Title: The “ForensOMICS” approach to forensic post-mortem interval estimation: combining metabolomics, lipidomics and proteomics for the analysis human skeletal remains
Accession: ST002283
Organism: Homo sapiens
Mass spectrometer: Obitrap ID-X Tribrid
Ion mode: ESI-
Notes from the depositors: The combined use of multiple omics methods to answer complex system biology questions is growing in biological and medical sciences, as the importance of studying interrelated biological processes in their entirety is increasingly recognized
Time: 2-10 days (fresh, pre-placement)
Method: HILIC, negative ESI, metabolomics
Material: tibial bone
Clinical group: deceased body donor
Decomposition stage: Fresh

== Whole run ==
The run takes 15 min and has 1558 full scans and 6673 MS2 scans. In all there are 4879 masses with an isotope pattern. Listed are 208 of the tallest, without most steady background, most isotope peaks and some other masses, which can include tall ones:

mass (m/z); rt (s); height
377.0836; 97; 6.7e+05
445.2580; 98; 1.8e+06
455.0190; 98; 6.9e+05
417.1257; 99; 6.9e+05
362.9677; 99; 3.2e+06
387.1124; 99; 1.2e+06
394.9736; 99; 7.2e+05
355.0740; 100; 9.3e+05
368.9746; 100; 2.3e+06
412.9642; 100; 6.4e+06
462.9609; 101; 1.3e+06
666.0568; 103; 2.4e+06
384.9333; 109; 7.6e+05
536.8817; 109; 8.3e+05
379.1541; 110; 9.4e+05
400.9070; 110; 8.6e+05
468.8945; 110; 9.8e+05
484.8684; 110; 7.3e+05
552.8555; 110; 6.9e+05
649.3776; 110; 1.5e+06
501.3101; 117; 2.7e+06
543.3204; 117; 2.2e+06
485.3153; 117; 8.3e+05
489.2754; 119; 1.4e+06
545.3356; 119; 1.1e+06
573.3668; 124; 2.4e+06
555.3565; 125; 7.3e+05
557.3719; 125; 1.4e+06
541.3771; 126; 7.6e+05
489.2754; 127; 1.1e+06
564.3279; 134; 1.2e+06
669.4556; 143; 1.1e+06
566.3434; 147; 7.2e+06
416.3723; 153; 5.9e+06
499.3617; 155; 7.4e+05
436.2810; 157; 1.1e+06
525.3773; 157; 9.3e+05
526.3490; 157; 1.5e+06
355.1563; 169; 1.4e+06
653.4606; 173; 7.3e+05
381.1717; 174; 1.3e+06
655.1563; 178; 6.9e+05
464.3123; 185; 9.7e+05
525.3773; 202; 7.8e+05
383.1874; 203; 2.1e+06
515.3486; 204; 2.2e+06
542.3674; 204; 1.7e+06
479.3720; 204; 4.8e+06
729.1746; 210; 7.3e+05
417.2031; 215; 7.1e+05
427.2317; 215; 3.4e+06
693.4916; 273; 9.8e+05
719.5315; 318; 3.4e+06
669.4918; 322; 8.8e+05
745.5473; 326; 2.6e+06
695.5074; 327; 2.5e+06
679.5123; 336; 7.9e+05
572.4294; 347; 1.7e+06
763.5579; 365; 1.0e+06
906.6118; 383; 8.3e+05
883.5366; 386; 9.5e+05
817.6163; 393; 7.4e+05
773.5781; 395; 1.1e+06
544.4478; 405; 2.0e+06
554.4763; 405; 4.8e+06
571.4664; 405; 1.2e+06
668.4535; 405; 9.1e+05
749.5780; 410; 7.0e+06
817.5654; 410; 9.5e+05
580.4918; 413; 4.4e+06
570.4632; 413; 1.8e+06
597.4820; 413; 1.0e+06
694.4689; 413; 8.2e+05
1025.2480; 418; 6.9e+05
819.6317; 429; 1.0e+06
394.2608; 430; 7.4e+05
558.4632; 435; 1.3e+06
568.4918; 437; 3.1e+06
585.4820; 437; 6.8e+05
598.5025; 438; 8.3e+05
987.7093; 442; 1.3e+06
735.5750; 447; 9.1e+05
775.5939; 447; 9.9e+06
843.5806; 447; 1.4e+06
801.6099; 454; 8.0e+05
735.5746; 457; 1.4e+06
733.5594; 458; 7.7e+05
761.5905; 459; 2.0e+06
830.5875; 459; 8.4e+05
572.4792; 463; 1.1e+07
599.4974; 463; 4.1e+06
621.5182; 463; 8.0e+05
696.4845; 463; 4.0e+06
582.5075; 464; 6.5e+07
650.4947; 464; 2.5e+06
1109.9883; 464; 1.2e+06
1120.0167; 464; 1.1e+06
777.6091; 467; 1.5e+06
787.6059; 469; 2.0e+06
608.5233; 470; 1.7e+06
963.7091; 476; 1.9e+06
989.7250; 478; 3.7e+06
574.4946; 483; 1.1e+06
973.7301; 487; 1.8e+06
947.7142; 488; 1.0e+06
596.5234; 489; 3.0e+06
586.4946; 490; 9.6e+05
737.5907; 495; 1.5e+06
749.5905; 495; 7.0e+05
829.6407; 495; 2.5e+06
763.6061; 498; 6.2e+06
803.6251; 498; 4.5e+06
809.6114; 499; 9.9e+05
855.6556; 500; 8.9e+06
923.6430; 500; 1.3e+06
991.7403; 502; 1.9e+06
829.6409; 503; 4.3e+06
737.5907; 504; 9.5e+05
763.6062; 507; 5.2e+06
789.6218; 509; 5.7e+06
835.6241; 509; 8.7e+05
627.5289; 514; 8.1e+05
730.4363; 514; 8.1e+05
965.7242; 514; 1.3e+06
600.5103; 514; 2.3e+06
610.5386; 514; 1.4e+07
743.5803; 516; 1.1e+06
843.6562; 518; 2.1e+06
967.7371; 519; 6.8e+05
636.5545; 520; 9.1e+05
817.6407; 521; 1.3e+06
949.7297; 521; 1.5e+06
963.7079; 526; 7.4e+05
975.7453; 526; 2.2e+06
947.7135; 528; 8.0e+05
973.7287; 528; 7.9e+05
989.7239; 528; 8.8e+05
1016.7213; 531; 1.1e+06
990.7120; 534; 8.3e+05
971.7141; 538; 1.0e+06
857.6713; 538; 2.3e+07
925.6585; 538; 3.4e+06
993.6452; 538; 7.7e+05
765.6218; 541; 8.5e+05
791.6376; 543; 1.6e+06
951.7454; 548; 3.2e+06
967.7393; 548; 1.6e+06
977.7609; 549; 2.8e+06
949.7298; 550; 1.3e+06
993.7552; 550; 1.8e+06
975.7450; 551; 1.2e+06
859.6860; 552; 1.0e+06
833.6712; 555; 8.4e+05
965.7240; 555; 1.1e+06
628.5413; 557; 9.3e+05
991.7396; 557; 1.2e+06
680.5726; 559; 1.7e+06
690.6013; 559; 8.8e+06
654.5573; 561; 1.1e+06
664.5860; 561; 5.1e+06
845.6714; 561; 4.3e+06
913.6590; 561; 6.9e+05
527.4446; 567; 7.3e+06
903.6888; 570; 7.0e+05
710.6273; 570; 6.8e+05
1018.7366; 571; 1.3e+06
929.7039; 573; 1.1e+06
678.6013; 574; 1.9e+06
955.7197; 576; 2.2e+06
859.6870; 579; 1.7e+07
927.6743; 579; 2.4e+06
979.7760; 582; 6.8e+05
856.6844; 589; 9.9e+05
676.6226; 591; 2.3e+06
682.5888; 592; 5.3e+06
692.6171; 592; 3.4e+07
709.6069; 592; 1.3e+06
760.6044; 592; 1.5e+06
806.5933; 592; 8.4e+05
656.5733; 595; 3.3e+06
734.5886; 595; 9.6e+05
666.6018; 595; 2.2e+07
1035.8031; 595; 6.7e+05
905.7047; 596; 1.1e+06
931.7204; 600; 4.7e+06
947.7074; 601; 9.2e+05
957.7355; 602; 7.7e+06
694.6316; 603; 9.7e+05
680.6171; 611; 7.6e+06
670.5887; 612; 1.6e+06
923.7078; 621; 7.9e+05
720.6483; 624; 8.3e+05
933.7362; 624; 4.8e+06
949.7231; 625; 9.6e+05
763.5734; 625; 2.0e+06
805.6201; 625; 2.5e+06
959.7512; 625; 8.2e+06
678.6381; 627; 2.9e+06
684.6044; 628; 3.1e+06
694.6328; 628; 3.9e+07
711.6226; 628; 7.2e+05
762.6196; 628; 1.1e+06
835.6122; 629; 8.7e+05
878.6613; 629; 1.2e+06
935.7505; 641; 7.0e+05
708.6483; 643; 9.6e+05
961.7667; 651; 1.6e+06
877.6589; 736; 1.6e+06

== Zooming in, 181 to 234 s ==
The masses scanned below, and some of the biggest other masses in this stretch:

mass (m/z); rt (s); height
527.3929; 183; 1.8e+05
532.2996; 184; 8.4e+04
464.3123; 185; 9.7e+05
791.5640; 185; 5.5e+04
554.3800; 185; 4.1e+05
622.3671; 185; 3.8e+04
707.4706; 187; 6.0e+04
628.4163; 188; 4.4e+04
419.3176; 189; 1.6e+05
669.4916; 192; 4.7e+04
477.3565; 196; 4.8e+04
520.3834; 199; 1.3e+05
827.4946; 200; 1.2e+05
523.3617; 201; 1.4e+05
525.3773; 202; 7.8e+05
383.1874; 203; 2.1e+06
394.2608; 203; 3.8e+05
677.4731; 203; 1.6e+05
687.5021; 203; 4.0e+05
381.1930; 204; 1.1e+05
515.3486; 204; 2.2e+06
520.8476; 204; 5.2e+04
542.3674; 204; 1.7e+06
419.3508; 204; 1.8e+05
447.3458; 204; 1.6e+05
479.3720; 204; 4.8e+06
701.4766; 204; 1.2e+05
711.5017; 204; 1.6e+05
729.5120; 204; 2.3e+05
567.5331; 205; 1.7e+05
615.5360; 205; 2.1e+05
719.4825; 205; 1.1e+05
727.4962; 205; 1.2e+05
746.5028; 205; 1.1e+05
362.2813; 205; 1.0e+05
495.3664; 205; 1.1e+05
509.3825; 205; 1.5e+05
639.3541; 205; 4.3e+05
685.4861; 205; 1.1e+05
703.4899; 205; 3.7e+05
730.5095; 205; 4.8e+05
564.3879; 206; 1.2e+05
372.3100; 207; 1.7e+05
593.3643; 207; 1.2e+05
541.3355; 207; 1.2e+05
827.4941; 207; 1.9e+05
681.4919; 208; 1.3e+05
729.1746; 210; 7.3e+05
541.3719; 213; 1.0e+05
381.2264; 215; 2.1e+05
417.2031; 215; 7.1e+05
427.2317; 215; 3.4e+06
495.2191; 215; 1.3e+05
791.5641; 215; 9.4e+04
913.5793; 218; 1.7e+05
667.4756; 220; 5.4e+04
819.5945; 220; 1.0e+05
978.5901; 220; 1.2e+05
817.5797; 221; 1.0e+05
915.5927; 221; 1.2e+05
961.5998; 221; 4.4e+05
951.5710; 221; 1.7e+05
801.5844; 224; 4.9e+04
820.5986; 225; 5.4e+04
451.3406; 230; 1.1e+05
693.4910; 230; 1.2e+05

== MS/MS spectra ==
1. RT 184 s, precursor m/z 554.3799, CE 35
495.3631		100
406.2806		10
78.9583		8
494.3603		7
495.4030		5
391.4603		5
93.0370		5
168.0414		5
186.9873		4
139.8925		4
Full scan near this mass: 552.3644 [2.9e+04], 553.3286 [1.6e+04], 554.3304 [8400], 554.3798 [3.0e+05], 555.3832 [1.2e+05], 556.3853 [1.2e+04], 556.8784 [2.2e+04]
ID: Tentatively the lipid LPC O-18:0 (C26H56NO6P, [M+HCOO]-). This scan alone may not settle the call.
Assigned peaks:
- 78.9583: O3P-
- 168.0414: C4H11NO4P-
- 494.3603: C25H53NO6P- loss of C2H4O2

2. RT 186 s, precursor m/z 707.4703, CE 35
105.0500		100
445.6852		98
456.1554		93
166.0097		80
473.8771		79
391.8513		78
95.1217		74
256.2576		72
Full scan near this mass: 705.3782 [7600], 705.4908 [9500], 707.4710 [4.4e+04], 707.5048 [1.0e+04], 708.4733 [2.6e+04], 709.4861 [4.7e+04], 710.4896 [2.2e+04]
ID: Ion formula C38H66F3O8-; adduct and structure open. Another ion of the same compound would help confirm this. Much of the strong signal is not assigned to this ion.

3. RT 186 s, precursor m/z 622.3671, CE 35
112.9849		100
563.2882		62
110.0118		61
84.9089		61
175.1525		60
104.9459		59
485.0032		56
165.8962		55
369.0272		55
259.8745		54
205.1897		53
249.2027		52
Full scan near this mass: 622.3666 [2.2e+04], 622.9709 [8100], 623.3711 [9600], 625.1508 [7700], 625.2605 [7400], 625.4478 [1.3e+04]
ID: Comes out with scan 1, and the two masses fit one molecule, C26H56NO6P, as [M+HCOO]- there and [M+HCOO+HCOONa]- here. So this ion is probably C28H58NNaO10P-.

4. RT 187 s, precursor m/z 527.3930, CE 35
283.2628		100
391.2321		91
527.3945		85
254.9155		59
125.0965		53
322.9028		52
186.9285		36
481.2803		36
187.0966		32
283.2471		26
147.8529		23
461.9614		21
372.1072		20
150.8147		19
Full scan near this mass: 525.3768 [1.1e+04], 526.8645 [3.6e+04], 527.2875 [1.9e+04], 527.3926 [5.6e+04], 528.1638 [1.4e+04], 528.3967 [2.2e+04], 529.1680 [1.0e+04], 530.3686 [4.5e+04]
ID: Ion formula C30H55O7-; adduct and structure open. This scan alone may not settle the call. Much of the strong signal is not assigned to this ion.

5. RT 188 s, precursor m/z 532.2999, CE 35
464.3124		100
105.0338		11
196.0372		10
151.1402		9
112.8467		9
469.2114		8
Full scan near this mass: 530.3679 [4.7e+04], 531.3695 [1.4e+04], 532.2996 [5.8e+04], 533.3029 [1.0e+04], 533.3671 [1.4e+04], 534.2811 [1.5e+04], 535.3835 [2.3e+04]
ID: Tentatively the lipid LPE O-18:1 (C23H48NO6P, [M-H+HCOONa]-). Another ion of the same compound would help confirm this.
Assigned peaks:
- 105.0338: C7H5O-

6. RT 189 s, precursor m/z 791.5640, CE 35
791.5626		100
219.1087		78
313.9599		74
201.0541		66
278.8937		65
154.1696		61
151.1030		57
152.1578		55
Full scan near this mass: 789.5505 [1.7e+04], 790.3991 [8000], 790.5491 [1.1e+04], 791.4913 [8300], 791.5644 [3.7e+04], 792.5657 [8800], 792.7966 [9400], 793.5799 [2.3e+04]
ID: Ion formula C46H79O10-; adduct and structure open. This scan alone may not settle the call. Much of the strong signal is not assigned to this ion.

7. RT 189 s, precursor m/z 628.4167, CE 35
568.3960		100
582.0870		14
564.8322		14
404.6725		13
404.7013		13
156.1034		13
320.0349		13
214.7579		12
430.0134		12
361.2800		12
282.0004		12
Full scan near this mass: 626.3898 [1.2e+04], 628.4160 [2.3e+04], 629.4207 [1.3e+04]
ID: Precursor loses C2H4O2 to 568.3960. Candidate ion formulas, none certain: C30H63NO10P-, score 0.28. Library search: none.

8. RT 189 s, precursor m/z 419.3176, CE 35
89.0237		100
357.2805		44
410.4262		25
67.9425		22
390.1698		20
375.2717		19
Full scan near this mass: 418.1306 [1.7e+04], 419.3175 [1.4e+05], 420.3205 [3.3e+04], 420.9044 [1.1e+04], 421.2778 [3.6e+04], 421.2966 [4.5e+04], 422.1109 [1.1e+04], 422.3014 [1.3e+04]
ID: Candidate ion formulas, none certain: C26H43O4-, score 0.59. The first would be C26H44O4 as [M-H]-. Assuming C26H43O4-: assigned ions: 357.2805 C24H37O2-, 89.0237 C3H5O3-. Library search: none.

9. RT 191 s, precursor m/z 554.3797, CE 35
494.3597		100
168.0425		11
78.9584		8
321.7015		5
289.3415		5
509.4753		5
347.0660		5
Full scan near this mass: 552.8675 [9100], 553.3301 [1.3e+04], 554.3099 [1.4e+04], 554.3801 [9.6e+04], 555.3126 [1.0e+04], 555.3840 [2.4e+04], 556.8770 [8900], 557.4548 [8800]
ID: Tentatively the lipid LPC O-18:0 (C26H56NO6P, [M+HCOO]-).
Assigned peaks:
- 78.9584: O3P-
- 168.0425: C4H11NO4P-
- 494.3597: C25H53NO6P- loss of C2H4O2

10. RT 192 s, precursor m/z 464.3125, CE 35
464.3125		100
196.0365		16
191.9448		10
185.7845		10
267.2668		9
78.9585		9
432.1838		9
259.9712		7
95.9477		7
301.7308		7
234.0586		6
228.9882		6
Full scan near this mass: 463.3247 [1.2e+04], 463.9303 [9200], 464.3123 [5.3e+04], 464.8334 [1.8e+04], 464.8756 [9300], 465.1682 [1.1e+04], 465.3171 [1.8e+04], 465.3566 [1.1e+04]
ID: Comes out with scan 5, and the two masses fit one molecule, C23H48NO6P, as [M-H+HCOONa]- there and [M-H]- here. The ion is then C23H47NO6P-.

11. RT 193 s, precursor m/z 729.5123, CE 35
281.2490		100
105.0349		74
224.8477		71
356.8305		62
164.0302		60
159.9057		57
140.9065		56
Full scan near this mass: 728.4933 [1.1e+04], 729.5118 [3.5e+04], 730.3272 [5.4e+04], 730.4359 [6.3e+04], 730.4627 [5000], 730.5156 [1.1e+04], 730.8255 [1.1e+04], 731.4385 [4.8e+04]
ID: Ion formula probably C40H73O11-. Another ion of the same compound would help confirm this. Much of the strong signal is not assigned to this ion.

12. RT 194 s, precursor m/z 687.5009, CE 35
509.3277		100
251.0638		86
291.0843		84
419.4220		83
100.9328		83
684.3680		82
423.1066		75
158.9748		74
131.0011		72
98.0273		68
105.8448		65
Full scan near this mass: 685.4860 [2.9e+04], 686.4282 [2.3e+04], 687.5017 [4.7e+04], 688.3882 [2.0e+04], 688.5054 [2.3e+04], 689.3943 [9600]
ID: Ion formula C38H71O10-; adduct and structure open. This scan alone may not settle the call. Much of the strong signal is not assigned to this ion.

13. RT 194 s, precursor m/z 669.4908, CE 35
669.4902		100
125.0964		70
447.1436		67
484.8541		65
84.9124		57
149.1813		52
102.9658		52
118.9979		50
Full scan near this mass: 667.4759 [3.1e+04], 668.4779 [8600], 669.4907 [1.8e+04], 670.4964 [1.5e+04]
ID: Ion formula C38H69O9-; adduct and structure open. This scan alone may not settle the call. Much of the strong signal is not assigned to this ion.

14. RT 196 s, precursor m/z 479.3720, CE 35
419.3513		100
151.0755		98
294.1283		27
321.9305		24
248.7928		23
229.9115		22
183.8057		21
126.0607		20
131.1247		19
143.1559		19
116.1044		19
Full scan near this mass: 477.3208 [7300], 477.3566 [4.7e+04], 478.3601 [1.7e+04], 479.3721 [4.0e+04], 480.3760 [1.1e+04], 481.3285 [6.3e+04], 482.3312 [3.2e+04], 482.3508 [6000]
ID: Ion formula probably C29H51O5-.
Structure candidates for C27H48O3 [M+CH3COO]-, most likely first:
- Cholestane-3,5,6-triol, CC(C)CCCC(C)C1CCC2C3CC(O)C4(O)CC(O)CCC4(C)C3CCC12C, p=0.39
- none of these, p=0.61
Assigned peaks:
- 151.0755: C9H11O2-
- 419.3513: C27H47O3- loss of C2H4O2

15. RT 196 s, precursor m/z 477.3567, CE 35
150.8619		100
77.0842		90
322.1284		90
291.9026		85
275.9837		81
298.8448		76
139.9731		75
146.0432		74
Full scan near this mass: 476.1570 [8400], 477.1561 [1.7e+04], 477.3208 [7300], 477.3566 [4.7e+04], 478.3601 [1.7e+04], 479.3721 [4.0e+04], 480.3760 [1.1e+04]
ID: Ion formula probably C29H49O5-. Another ion of the same compound would help confirm this.

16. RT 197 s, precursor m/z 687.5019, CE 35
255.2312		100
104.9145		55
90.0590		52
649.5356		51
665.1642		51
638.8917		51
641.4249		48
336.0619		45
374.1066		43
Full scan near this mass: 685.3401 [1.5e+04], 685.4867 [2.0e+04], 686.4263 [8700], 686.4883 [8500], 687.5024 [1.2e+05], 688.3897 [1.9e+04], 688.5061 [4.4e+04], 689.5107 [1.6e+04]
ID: Ion formula C38H71O10-; adduct and structure open. This scan alone may not settle the call. Much of the strong signal is not assigned to this ion.

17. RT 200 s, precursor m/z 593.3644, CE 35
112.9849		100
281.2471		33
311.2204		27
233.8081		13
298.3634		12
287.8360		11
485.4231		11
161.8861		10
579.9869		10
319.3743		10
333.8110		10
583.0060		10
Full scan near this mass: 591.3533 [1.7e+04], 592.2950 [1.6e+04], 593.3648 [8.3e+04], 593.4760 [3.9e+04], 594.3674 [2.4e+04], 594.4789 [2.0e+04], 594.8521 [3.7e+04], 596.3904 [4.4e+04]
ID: Ion formula probably C31H54NaO9-. Another ion of the same compound would help confirm this.
Assigned peaks:
- 112.9849: C2H2NaO4-

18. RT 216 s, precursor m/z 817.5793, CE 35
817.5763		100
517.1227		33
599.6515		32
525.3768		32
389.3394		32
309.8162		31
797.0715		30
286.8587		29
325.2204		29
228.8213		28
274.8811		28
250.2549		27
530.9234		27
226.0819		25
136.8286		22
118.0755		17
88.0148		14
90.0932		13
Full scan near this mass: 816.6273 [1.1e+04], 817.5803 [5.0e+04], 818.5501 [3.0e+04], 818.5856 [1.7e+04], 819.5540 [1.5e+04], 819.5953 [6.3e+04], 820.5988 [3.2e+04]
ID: Ion formula C48H81O10-; adduct and structure open. This scan alone may not settle the call. Much of the strong signal is not assigned to this ion.

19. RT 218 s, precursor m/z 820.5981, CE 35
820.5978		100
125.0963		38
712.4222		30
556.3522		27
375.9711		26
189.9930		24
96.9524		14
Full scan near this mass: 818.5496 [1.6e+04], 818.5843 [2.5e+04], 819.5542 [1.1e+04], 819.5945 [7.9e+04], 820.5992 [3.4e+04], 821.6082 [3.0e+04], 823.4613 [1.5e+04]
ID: Ion formula probably C48H83O10-. The selected precursor is its M+1 isotope peak.

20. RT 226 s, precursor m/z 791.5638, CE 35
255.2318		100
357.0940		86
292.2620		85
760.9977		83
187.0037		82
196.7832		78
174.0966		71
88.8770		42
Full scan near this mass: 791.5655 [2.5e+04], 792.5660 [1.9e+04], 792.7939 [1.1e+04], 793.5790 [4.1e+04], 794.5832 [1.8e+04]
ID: Ion formula C46H79O10-; adduct and structure open. This scan alone may not settle the call. Much of the strong signal is not assigned to this ion.

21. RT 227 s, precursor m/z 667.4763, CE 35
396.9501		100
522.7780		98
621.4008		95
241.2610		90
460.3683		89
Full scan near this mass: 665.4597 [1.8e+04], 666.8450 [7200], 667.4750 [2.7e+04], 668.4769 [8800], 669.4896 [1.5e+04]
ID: Ion formula C36H66F3O7-; adduct and structure open. Another ion of the same compound would help confirm this. Much of the strong signal is not assigned to this ion.

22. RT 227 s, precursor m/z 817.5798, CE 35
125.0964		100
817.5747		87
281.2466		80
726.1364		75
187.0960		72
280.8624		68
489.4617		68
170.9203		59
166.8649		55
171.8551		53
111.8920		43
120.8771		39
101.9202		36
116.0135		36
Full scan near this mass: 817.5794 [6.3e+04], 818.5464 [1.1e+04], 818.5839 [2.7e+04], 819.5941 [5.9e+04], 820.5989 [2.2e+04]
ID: Ion formula C48H81O10-; adduct and structure open. This scan alone may not settle the call. Much of the strong signal is not assigned to this ion.

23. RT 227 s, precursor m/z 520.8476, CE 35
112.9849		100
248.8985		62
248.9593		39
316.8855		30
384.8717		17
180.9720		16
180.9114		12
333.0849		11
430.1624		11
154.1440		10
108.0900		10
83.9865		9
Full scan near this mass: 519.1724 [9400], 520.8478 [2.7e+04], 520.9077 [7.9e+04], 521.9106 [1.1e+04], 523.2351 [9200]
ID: Likely inorganic or metal-containing ion. The spectrum may be mixed.

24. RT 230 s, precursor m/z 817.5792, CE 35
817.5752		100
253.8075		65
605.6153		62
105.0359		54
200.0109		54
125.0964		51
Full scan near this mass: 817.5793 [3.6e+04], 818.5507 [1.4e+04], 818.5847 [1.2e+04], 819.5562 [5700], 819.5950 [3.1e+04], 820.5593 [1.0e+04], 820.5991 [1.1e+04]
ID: Ion formula C48H81O10-; adduct and structure open. This scan alone may not settle the call.

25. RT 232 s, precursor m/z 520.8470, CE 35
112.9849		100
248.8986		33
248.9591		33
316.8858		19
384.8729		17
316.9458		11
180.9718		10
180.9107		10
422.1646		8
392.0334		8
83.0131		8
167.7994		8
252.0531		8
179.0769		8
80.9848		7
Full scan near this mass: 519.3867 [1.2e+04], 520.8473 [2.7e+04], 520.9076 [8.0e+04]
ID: Likely inorganic or metal-containing ion. The spectrum may be mixed.

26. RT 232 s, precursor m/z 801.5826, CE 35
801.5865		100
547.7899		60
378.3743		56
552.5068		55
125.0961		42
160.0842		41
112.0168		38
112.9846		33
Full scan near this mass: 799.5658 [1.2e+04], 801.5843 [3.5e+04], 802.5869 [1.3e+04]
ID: Ion formula probably C48H81O9-. This scan alone may not settle the call.

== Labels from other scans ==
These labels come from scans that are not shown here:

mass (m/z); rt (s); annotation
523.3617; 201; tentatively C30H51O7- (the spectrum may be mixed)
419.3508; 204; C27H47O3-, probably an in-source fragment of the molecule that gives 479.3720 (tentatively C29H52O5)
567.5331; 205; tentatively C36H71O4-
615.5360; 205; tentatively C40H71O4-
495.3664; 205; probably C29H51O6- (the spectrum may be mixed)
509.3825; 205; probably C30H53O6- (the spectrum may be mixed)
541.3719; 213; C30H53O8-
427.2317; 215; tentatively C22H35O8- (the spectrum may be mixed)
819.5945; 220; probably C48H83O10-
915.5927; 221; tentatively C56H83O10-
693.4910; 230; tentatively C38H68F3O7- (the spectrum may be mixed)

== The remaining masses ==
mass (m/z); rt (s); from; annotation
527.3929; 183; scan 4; probably C30H55O7- (the spectrum may be mixed)
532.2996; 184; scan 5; tentatively LPE O-18:1, C23H48NO6P [M-H+HCOONa]-
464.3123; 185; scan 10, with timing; probably [M-H]- of the molecule that gives 532.2996 (tentatively LPE O-18:1)
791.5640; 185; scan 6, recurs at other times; probably C46H79O10- (the spectrum may be mixed) (perhaps background, or a peak's tail)
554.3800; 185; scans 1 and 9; tentatively LPC O-18:0, C26H56NO6P [M+HCOO]-
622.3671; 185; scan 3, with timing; probably [M+HCOO+HCOONa]- of the molecule that gives 554.3800 (tentatively LPC O-18:0)
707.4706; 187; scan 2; probably C38H66F3O8- (the spectrum may be mixed)
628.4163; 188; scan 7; not assigned
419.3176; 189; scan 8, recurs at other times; not assigned (perhaps background, or a peak's tail)
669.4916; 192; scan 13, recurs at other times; probably C38H69O9- (the spectrum may be mixed) (perhaps background, or a peak's tail)
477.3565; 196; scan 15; tentatively C29H49O5-
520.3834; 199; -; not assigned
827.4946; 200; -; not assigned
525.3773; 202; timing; probably [M+HCOO]- of the molecule that gives 479.3720 (tentatively C29H52O5)
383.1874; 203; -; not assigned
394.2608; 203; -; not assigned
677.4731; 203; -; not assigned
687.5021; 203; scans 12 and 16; probably C38H71O10- (the spectrum may be mixed)
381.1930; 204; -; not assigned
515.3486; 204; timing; probably [M+Cl]- of the molecule that gives 479.3720 (tentatively C29H52O5)
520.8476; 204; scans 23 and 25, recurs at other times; probably an inorganic or metal-containing ion (perhaps background, or a peak's tail)
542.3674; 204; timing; probably [M+NO3]- of the molecule that gives 479.3720 (tentatively C29H52O5)
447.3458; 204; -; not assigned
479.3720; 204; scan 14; tentatively C29H51O5-, which with 525.3773, 515.3486, 542.3674 and 419.3508 fits [M-H]- of C29H52O5
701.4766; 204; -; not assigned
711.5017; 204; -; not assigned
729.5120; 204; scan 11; tentatively C40H73O11- (the spectrum may be mixed), which with 719.4825 and 746.5028 fits [M+HCOO]- of C39H72O9
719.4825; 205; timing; probably [M+Cl]- of the molecule that gives 729.5120 (tentatively C39H72O9)
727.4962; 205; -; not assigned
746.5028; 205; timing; probably [M+NO3]- of the molecule that gives 729.5120 (tentatively C39H72O9)
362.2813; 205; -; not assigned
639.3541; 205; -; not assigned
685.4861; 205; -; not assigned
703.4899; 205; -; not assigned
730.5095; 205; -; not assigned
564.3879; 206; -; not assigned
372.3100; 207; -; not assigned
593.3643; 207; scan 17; tentatively C31H54NaO9-
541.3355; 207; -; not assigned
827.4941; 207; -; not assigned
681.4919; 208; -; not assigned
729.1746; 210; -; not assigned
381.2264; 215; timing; probably [M-H]- of the molecule that gives 427.2317 (tentatively C21H34O6)
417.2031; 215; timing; probably [M+Cl]- of the molecule that gives 427.2317 (tentatively C21H34O6)
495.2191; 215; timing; probably [M+HCOO+HCOONa]- of the molecule that gives 427.2317 (tentatively C21H34O6)
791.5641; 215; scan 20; probably C46H79O10- (the spectrum may be mixed)
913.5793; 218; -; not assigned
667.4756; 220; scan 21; probably C36H66F3O7- (the spectrum may be mixed)
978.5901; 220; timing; probably [M+NO3]- of the molecule that gives 915.5927 (tentatively C56H84O10)
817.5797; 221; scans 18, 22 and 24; probably C48H81O10- (the spectrum may be mixed)
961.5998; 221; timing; probably [M+HCOO]- of the molecule that gives 915.5927 (tentatively C56H84O10)
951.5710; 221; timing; probably [M+Cl]- of the molecule that gives 915.5927 (tentatively C56H84O10)
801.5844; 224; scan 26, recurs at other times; tentatively C48H81O9- (perhaps background, or a peak's tail)
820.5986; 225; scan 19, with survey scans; probably an isotope peak of 819.5945
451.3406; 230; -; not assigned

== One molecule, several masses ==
- At 184 s, 2 masses probably come from one molecule, tentatively LPE O-18:1 (C23H48NO6P): 532.2996 [M-H+HCOONa]- and 464.3123 [M-H]-.
- At 185 s, 2 masses probably come from one molecule, tentatively LPC O-18:0 (C26H56NO6P): 554.3800 [M+HCOO]- and 622.3671 [M+HCOO+HCOONa]-.
- At 204 s, 5 masses probably come from one molecule, C29H52O5: 479.3720 [M-H]-, 525.3773 [M+HCOO]-, 515.3486 [M+Cl]-, 542.3674 [M+NO3]- and 419.3508 fragment.
- At 204 s, 3 masses probably come from one molecule, C39H72O9: 729.5120 [M+HCOO]-, 719.4825 [M+Cl]- and 746.5028 [M+NO3]-.
- At 215 s, 4 masses probably come from one molecule, C21H34O6: 427.2317 [M+HCOO]-, 381.2264 [M-H]-, 417.2031 [M+Cl]- and 495.2191 [M+HCOO+HCOONa]-.
- At 221 s, 4 masses probably come from one molecule, C56H84O10: 915.5927 [M-H]-, 961.5998 [M+HCOO]-, 951.5710 [M+Cl]- and 978.5901 [M+NO3]-.